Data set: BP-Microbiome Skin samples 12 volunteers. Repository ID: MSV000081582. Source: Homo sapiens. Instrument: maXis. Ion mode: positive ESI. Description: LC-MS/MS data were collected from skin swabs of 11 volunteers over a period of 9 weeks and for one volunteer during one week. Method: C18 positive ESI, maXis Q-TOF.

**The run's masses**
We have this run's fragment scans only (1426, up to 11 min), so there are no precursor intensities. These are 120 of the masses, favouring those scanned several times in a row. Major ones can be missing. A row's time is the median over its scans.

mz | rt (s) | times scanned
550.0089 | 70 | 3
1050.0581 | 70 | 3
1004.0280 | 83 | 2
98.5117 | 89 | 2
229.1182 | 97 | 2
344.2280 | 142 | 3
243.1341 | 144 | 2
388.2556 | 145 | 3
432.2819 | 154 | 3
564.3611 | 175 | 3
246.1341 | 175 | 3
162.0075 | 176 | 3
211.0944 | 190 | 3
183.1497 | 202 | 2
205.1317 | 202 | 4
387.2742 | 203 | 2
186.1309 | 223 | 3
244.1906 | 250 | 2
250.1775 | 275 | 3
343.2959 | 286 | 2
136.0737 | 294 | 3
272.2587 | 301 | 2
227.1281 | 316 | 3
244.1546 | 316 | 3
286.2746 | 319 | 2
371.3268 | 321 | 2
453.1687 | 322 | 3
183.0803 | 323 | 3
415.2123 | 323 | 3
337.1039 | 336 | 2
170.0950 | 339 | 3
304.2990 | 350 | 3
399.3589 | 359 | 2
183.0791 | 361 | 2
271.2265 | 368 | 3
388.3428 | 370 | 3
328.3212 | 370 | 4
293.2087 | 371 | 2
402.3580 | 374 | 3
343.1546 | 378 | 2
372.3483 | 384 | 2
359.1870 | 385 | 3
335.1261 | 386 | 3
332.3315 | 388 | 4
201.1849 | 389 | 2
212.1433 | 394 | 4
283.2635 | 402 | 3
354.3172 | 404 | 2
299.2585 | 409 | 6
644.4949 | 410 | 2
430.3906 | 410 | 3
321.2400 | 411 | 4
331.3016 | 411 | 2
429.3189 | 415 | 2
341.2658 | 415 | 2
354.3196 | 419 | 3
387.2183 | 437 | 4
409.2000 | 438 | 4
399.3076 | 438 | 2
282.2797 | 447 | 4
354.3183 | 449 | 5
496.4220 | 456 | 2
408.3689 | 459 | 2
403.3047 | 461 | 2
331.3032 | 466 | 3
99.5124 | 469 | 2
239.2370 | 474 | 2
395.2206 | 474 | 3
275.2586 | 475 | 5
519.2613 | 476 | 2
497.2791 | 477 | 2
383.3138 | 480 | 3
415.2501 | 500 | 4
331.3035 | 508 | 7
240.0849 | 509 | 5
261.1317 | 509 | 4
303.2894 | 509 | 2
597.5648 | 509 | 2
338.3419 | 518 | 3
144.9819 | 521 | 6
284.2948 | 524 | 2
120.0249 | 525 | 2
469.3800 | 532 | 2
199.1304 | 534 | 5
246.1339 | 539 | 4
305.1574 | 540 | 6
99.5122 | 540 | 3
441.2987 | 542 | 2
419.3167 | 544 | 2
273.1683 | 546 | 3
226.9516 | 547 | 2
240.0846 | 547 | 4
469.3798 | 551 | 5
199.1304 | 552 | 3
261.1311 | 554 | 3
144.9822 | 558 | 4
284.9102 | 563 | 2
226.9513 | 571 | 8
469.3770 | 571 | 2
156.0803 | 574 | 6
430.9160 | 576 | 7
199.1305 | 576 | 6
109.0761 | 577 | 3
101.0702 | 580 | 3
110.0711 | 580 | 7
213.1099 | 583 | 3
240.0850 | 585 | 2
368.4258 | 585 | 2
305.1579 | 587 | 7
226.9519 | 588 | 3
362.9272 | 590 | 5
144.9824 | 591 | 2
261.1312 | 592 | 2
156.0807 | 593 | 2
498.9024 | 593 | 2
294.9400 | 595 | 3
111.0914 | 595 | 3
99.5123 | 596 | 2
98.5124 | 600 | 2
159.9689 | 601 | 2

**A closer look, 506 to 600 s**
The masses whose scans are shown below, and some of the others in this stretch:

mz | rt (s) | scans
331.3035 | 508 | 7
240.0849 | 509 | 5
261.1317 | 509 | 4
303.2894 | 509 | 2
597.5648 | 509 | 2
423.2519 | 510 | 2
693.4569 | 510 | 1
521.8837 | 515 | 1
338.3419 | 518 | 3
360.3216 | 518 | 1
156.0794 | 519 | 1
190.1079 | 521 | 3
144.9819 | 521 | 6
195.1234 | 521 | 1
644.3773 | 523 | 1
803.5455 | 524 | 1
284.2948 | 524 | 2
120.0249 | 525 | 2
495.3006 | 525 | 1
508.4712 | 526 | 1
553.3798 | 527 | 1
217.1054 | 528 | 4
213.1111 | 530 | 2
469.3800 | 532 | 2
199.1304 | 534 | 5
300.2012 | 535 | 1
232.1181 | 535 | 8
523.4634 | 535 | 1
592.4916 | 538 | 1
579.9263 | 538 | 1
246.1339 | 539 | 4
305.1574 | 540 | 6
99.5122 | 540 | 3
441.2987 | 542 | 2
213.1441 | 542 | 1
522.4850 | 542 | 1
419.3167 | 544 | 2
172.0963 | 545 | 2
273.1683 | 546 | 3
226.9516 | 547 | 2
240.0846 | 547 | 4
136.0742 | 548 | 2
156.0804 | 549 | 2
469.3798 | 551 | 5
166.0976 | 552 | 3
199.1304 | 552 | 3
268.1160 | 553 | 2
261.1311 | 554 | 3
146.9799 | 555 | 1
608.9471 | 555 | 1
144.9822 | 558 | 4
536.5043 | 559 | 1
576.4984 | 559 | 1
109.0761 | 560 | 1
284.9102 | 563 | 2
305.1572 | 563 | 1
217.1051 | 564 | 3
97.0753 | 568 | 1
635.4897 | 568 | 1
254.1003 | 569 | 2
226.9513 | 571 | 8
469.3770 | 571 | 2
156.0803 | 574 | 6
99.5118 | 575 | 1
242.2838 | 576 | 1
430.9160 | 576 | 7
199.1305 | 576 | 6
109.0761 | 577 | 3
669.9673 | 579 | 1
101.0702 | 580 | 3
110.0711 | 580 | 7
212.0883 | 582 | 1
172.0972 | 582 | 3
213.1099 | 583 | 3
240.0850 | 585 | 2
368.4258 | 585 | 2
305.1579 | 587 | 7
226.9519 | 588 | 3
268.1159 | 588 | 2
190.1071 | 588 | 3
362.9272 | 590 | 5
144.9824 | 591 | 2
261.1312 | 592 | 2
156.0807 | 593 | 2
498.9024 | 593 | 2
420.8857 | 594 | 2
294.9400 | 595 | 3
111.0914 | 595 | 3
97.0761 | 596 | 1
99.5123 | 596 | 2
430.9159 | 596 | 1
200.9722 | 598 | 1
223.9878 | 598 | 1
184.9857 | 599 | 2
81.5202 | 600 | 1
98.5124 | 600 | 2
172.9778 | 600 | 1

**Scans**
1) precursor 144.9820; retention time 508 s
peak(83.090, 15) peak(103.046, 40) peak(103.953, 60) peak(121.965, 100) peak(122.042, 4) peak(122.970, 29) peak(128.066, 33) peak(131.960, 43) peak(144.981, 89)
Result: Reads as inorganic or metal-containing ion.

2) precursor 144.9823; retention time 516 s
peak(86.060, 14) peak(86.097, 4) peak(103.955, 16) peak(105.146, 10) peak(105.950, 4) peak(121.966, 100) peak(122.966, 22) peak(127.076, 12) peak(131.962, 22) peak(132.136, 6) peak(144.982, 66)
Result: Reads as inorganic or metal-containing ion.

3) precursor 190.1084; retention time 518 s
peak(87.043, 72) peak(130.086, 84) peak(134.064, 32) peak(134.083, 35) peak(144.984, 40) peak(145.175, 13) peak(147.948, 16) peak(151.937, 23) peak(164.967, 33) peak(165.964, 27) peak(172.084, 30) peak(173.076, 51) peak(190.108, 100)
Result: Losses from the precursor: C2H4O2 to 130.086. Fragments: 130.086 C6H12NO2+, 87.043 C4H7O2+. Tentative composition C8H16NO4+.

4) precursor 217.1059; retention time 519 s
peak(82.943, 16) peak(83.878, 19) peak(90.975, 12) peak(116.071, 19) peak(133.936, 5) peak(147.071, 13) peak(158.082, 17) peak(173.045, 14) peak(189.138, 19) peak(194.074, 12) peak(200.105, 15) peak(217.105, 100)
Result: Reads as inorganic or metal-containing ion. This scan alone may not settle the call.

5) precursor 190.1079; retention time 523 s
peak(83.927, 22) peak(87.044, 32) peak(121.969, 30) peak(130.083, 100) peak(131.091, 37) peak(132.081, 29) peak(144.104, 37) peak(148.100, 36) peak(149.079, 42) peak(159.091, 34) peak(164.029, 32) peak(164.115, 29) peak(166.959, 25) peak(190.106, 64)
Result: Tentative composition C8H16NO4+. This scan alone may not settle the call. Much of the strong signal is not assigned to this ion.

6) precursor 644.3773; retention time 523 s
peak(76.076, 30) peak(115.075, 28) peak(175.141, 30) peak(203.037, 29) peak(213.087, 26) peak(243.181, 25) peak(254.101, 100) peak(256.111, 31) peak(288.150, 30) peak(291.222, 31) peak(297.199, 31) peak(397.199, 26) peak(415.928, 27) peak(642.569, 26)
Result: Low-mass fragments fit 76.076 C3H10NO+. Formula candidates: C29H59NO12P+, score 0.08. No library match.

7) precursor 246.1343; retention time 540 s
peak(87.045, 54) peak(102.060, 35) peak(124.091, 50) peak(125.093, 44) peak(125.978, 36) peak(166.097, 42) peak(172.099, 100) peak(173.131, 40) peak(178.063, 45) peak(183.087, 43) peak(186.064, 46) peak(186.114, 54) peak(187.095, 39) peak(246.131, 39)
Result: Losses from the precursor: C2H4O2 to 186.114. Tentative composition C11H20NO5+. Another ion of the same compound would help confirm this. Much of the strong signal is not assigned to this ion.

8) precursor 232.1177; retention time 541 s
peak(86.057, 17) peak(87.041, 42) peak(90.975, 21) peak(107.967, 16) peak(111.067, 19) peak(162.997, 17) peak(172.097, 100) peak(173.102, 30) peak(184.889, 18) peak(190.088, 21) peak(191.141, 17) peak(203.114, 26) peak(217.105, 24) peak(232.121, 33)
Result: Losses from the precursor: C2H4O2 to 172.097. Tentative composition C10H18NO5+. This scan alone may not settle the call.

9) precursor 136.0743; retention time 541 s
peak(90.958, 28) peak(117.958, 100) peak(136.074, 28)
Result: Tentative composition C6H11NNaO+. Another ion of the same compound would help confirm this. Much of the strong signal is not assigned to this ion.

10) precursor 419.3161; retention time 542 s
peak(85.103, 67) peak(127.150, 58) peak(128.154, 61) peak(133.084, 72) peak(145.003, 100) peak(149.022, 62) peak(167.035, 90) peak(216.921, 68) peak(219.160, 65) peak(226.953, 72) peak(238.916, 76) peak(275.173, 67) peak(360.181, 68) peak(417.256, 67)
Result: Assigned product ions: 219.160 C11H23O4+, 167.035 C8H7O4+, 149.022 C8H5O3+, 85.103 C6H13+. Likely formula C26H42O4 ([M+H]+, ion C26H43O4+). Much of the strong signal is not assigned to this ion.

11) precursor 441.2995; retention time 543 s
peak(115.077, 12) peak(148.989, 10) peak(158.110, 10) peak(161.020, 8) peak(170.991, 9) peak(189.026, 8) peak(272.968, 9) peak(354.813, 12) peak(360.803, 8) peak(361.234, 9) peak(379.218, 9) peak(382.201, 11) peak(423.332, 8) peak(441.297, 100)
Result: Elutes with scan 10, and the two masses fit one molecule, C26H42O4, as [M+H]+ there and [M+Na]+ here. That would make the ion C26H42NaO4+.

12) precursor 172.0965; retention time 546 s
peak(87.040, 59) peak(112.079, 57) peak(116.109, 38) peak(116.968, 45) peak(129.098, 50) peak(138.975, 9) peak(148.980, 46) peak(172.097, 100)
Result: Tentative composition C8H14NO3+. This scan alone may not settle the call. Much of the strong signal is not assigned to this ion.

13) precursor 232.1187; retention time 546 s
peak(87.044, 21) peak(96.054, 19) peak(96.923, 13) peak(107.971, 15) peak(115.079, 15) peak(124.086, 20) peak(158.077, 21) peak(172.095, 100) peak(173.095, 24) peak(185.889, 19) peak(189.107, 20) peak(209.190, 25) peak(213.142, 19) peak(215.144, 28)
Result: Tentative composition C10H18NO5+. This scan alone may not settle the call. Much of the strong signal is not assigned to this ion.

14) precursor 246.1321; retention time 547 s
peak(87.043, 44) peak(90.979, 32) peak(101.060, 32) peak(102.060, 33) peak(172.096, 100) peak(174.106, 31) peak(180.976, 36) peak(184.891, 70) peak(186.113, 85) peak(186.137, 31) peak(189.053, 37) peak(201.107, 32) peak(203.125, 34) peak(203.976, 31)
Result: Losses from the precursor: HNCO to 203.125. Low-mass fragments fit 87.043 C4H7O2+. Formula: undetermined. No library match.

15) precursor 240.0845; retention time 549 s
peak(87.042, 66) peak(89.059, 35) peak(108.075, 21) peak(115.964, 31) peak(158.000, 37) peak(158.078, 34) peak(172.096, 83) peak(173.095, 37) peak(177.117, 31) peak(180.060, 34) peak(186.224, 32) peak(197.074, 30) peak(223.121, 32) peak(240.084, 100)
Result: Low-mass fragments fit 89.059 C4H9O2+. Commonly read as 89.059 (polyethylene glycol unit), though other structures fit. Formula: undetermined. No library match.

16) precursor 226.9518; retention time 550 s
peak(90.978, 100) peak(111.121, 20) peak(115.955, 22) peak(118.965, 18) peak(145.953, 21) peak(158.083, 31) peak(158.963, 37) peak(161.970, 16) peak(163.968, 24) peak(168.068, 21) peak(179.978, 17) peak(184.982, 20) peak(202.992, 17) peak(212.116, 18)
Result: Reads as salt cluster ion. This scan alone may not settle the call.

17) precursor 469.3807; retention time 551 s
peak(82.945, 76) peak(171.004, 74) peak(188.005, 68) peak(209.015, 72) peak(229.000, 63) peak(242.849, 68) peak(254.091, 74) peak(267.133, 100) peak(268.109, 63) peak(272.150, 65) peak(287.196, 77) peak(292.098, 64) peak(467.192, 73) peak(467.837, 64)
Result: Formula: undetermined. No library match.

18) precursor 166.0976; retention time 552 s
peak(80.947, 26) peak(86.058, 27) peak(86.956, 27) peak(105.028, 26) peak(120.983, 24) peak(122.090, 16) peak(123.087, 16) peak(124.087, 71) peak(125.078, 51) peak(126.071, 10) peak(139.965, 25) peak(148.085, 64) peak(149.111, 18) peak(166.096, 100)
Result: Losses from the precursor: C2H2O to 124.087. Tentative composition C8H12N3O+. This scan alone may not settle the call.

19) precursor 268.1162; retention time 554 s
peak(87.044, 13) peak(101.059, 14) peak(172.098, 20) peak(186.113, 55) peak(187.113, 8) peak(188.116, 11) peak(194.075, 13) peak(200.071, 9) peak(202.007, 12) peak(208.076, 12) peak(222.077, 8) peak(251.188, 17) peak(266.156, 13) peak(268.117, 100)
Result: Ion formula C11H19NNaO5+; adduct and structure open. This scan alone may not settle the call.

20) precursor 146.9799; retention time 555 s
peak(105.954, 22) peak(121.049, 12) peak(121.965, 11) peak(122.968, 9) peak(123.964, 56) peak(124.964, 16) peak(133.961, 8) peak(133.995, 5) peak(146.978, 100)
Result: Reads as inorganic or metal-containing ion.

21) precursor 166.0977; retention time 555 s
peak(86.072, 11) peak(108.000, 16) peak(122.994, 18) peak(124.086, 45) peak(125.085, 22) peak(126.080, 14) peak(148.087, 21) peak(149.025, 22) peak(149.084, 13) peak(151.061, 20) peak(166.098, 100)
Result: Losses from the precursor: H2O to 148.087. Likely formula C8H11N3O ([M+H]+, ion C8H12N3O+). This scan alone may not settle the call.

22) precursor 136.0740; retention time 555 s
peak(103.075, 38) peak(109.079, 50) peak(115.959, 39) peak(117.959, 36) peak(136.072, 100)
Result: Tentative composition C6H11NNaO+. Another ion of the same compound would help confirm this.

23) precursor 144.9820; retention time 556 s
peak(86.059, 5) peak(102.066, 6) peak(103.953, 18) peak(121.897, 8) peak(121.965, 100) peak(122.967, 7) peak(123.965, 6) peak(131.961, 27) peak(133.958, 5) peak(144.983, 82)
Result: Reads as inorganic or metal-containing ion.

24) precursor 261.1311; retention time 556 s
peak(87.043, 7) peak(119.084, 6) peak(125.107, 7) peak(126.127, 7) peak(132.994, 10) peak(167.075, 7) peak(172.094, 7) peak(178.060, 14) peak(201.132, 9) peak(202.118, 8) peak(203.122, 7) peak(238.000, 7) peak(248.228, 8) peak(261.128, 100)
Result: Low-mass fragments fit 126.127 C8H16N+, 87.043 C4H7O2+. Formula: undetermined. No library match.

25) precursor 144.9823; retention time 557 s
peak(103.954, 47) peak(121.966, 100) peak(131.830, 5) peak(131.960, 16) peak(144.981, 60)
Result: Tentative composition C5H2N2NaS+. This scan alone may not settle the call. Much of the strong signal is not assigned to this ion.

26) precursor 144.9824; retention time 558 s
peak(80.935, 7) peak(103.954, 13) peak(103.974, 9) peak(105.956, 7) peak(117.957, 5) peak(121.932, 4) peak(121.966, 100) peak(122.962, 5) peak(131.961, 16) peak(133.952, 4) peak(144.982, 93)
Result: Reads as inorganic or metal-containing ion.

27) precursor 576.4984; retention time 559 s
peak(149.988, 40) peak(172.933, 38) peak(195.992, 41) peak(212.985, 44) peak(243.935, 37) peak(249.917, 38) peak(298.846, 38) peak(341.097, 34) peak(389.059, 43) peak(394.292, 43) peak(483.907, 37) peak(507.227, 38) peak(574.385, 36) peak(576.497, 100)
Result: Tentative composition C34H67NNaO4+. Another ion of the same compound would help confirm this. Much of the strong signal is not assigned to this ion.

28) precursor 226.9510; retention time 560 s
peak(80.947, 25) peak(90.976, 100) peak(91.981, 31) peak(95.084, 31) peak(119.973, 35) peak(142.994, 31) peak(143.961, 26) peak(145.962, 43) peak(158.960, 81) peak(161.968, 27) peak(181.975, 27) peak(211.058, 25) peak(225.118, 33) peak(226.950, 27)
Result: Reads as salt cluster ion. This scan alone may not settle the call.

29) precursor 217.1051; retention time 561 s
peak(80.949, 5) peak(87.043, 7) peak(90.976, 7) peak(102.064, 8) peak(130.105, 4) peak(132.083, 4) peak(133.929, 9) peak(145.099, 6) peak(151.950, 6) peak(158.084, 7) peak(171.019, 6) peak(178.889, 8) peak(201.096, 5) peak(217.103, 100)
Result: Reads as inorganic or metal-containing ion. This scan alone may not settle the call.

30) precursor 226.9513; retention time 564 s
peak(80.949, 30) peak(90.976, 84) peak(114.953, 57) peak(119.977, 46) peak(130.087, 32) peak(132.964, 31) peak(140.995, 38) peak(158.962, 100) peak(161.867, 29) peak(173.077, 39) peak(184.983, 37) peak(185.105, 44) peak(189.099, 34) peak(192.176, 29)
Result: Reads as salt cluster ion. This scan alone may not settle the call.

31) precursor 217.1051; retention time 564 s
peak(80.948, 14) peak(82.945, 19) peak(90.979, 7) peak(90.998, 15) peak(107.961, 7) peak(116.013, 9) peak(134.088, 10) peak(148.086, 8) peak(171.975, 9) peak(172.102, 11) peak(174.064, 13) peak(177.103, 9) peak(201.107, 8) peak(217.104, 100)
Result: Reads as inorganic or metal-containing ion. This scan alone may not settle the call.

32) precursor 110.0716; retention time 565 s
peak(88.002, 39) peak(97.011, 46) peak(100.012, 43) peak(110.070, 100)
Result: Likely formula C5H7N3 ([M+H]+, ion C5H8N3+).

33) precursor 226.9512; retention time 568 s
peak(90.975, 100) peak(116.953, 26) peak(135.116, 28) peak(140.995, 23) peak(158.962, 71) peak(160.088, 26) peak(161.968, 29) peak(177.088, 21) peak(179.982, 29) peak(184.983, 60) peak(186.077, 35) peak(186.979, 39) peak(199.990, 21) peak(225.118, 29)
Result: Reads as salt cluster ion. This scan alone may not settle the call.

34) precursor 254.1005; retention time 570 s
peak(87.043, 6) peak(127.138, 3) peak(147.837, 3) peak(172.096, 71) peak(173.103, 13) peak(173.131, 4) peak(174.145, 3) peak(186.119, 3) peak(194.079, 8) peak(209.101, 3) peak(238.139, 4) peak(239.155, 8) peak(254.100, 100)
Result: Losses from the precursor: C2H4O2 to 194.079. Likely formula C10H17NO5 ([M+Na]+, ion C10H17NNaO5+). This scan alone may not settle the call.
Chance of each structure for C10H17NO5 [M+Na]+:
2-[acetyl(2-acetyloxyethyl)amino]ethyl acetate, CC(=O)OCCN(CCOC(C)=O)C(C)=O 0.35
something else 0.65

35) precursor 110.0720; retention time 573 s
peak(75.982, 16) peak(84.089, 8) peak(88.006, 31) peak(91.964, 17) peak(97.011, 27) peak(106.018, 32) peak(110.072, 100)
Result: Tentative composition C5H8N3+. This scan alone may not settle the call.

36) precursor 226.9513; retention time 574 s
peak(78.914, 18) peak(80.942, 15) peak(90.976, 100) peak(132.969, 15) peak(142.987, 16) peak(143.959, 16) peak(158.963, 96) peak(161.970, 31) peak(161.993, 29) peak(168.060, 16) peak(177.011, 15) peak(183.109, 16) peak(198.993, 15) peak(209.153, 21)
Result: Reads as salt cluster ion. This scan alone may not settle the call.

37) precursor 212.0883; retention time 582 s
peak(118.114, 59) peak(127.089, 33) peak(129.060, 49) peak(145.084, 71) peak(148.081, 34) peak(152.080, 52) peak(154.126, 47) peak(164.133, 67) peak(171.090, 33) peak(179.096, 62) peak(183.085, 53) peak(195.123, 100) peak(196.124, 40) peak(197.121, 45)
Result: Tentative composition C8H15NNaO4+. Another ion of the same compound would help confirm this. Much of the strong signal is not assigned to this ion.

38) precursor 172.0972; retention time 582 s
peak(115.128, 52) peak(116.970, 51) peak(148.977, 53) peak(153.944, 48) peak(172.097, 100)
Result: Tentative composition C8H14NO3+. This scan alone may not settle the call.

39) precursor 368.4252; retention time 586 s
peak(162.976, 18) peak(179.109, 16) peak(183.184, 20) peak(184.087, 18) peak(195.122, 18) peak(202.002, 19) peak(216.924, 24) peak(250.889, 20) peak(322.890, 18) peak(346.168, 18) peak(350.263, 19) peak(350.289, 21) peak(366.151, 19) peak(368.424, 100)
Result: Tentative composition C25H54N+. Much of the strong signal is not assigned to this ion.

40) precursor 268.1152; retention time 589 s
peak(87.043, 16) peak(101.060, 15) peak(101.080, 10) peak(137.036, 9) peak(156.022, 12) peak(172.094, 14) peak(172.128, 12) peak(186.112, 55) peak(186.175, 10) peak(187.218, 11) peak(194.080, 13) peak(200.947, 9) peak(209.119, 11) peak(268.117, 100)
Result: Ion formula C11H19NNaO5+; adduct and structure open. This scan alone may not settle the call.

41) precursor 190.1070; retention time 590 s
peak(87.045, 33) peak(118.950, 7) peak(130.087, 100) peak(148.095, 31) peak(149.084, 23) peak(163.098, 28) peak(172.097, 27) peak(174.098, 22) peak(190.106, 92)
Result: Ion formula C8H16NO4+; adduct and structure open.

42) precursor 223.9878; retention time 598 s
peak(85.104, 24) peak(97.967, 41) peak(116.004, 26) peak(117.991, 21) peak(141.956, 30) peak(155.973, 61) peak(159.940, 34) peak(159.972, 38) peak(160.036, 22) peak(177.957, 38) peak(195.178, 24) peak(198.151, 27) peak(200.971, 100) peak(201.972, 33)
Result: Losses from the precursor: CH2O2 + H2O to 159.972. Formula: undetermined. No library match.

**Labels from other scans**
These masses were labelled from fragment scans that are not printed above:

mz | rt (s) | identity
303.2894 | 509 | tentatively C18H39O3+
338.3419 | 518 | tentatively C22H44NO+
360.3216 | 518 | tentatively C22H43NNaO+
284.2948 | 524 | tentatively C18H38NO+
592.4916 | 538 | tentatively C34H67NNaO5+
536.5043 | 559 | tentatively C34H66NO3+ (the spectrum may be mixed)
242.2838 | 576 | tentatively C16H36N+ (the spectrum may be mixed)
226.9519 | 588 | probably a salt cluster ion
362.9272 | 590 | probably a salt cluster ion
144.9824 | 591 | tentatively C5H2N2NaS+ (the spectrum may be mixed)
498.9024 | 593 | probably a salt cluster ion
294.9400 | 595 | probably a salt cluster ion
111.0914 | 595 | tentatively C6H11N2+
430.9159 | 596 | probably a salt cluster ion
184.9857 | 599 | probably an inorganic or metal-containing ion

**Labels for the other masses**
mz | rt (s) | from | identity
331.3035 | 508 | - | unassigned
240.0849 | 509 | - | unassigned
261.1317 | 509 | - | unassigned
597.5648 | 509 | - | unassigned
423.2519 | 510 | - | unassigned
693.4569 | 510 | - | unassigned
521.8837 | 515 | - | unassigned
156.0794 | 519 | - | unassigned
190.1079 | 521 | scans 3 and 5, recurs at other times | tentatively C8H16NO4+ (perhaps background, or a peak's tail)
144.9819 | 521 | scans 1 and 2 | probably an inorganic or metal-containing ion
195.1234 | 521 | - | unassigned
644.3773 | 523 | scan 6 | unassigned
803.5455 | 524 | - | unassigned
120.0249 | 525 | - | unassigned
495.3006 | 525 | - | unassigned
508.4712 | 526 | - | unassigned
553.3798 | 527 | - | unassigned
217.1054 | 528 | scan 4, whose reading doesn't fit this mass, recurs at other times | unassigned (perhaps background, or a peak's tail)
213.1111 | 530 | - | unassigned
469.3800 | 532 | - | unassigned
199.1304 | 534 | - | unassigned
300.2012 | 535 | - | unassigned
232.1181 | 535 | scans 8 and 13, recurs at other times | tentatively C10H18NO5+ (perhaps background, or a peak's tail)
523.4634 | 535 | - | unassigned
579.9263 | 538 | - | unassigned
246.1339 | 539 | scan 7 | tentatively C11H20NO5+ (the spectrum may be mixed)
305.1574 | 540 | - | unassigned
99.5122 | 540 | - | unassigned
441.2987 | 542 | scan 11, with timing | probably [M+Na]+ of the molecule that gives 419.3167 (C26H42O4)
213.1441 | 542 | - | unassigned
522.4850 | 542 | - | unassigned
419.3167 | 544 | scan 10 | probably C26H42O4 [M+H]+ (the spectrum may be mixed)
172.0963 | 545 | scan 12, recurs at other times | tentatively C8H14NO3+ (the spectrum may be mixed) (perhaps background, or a peak's tail)
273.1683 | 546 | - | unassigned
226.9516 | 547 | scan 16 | probably a salt cluster ion
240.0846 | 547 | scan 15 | unassigned
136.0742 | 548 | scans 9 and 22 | tentatively C6H11NNaO+ (the spectrum may be mixed)
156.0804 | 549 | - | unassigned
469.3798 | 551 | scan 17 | unassigned
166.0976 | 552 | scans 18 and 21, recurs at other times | probably C8H11N3O [M+H]+ (perhaps background, or a peak's tail)
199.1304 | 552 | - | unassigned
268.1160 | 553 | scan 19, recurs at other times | probably C11H19NNaO5+ (perhaps background, or a peak's tail)
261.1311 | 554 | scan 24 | unassigned
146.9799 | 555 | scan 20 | probably an inorganic or metal-containing ion
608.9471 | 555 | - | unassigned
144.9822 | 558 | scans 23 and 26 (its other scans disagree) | probably an inorganic or metal-containing ion
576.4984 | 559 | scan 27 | tentatively C34H67NNaO4+ (the spectrum may be mixed)
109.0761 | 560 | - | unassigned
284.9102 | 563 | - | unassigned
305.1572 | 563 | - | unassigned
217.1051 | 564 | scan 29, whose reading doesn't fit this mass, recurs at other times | unassigned (perhaps background, or a peak's tail)
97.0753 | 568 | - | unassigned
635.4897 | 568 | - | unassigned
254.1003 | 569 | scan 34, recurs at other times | probably C10H17NO5 [M+Na]+ (perhaps background, or a peak's tail)
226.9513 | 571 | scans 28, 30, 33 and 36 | probably a salt cluster ion
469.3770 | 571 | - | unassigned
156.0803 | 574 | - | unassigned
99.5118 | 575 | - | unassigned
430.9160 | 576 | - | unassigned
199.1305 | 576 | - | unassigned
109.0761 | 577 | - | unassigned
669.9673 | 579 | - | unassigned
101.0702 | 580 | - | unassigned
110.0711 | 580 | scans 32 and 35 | probably C5H7N3 [M+H]+
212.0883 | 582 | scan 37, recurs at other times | tentatively C8H15NNaO4+ (the spectrum may be mixed) (perhaps background, or a peak's tail)
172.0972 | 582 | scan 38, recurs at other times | tentatively C8H14NO3+ (perhaps background, or a peak's tail)
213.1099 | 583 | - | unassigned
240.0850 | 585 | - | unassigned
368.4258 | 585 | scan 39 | tentatively C25H54N+ (the spectrum may be mixed)
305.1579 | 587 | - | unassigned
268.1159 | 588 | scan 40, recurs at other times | probably C11H19NNaO5+ (perhaps background, or a peak's tail)
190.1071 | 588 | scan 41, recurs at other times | C8H16NO4+ (perhaps background, or a peak's tail)
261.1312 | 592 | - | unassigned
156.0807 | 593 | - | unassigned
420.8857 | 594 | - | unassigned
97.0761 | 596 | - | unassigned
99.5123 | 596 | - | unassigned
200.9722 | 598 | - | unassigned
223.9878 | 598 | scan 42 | unassigned
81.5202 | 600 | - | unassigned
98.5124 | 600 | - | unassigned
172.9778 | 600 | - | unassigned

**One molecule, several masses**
- At 544 s, 2 masses probably come from one molecule, C26H42O4: 419.3167 [M+H]+ and 441.2987 [M+Na]+.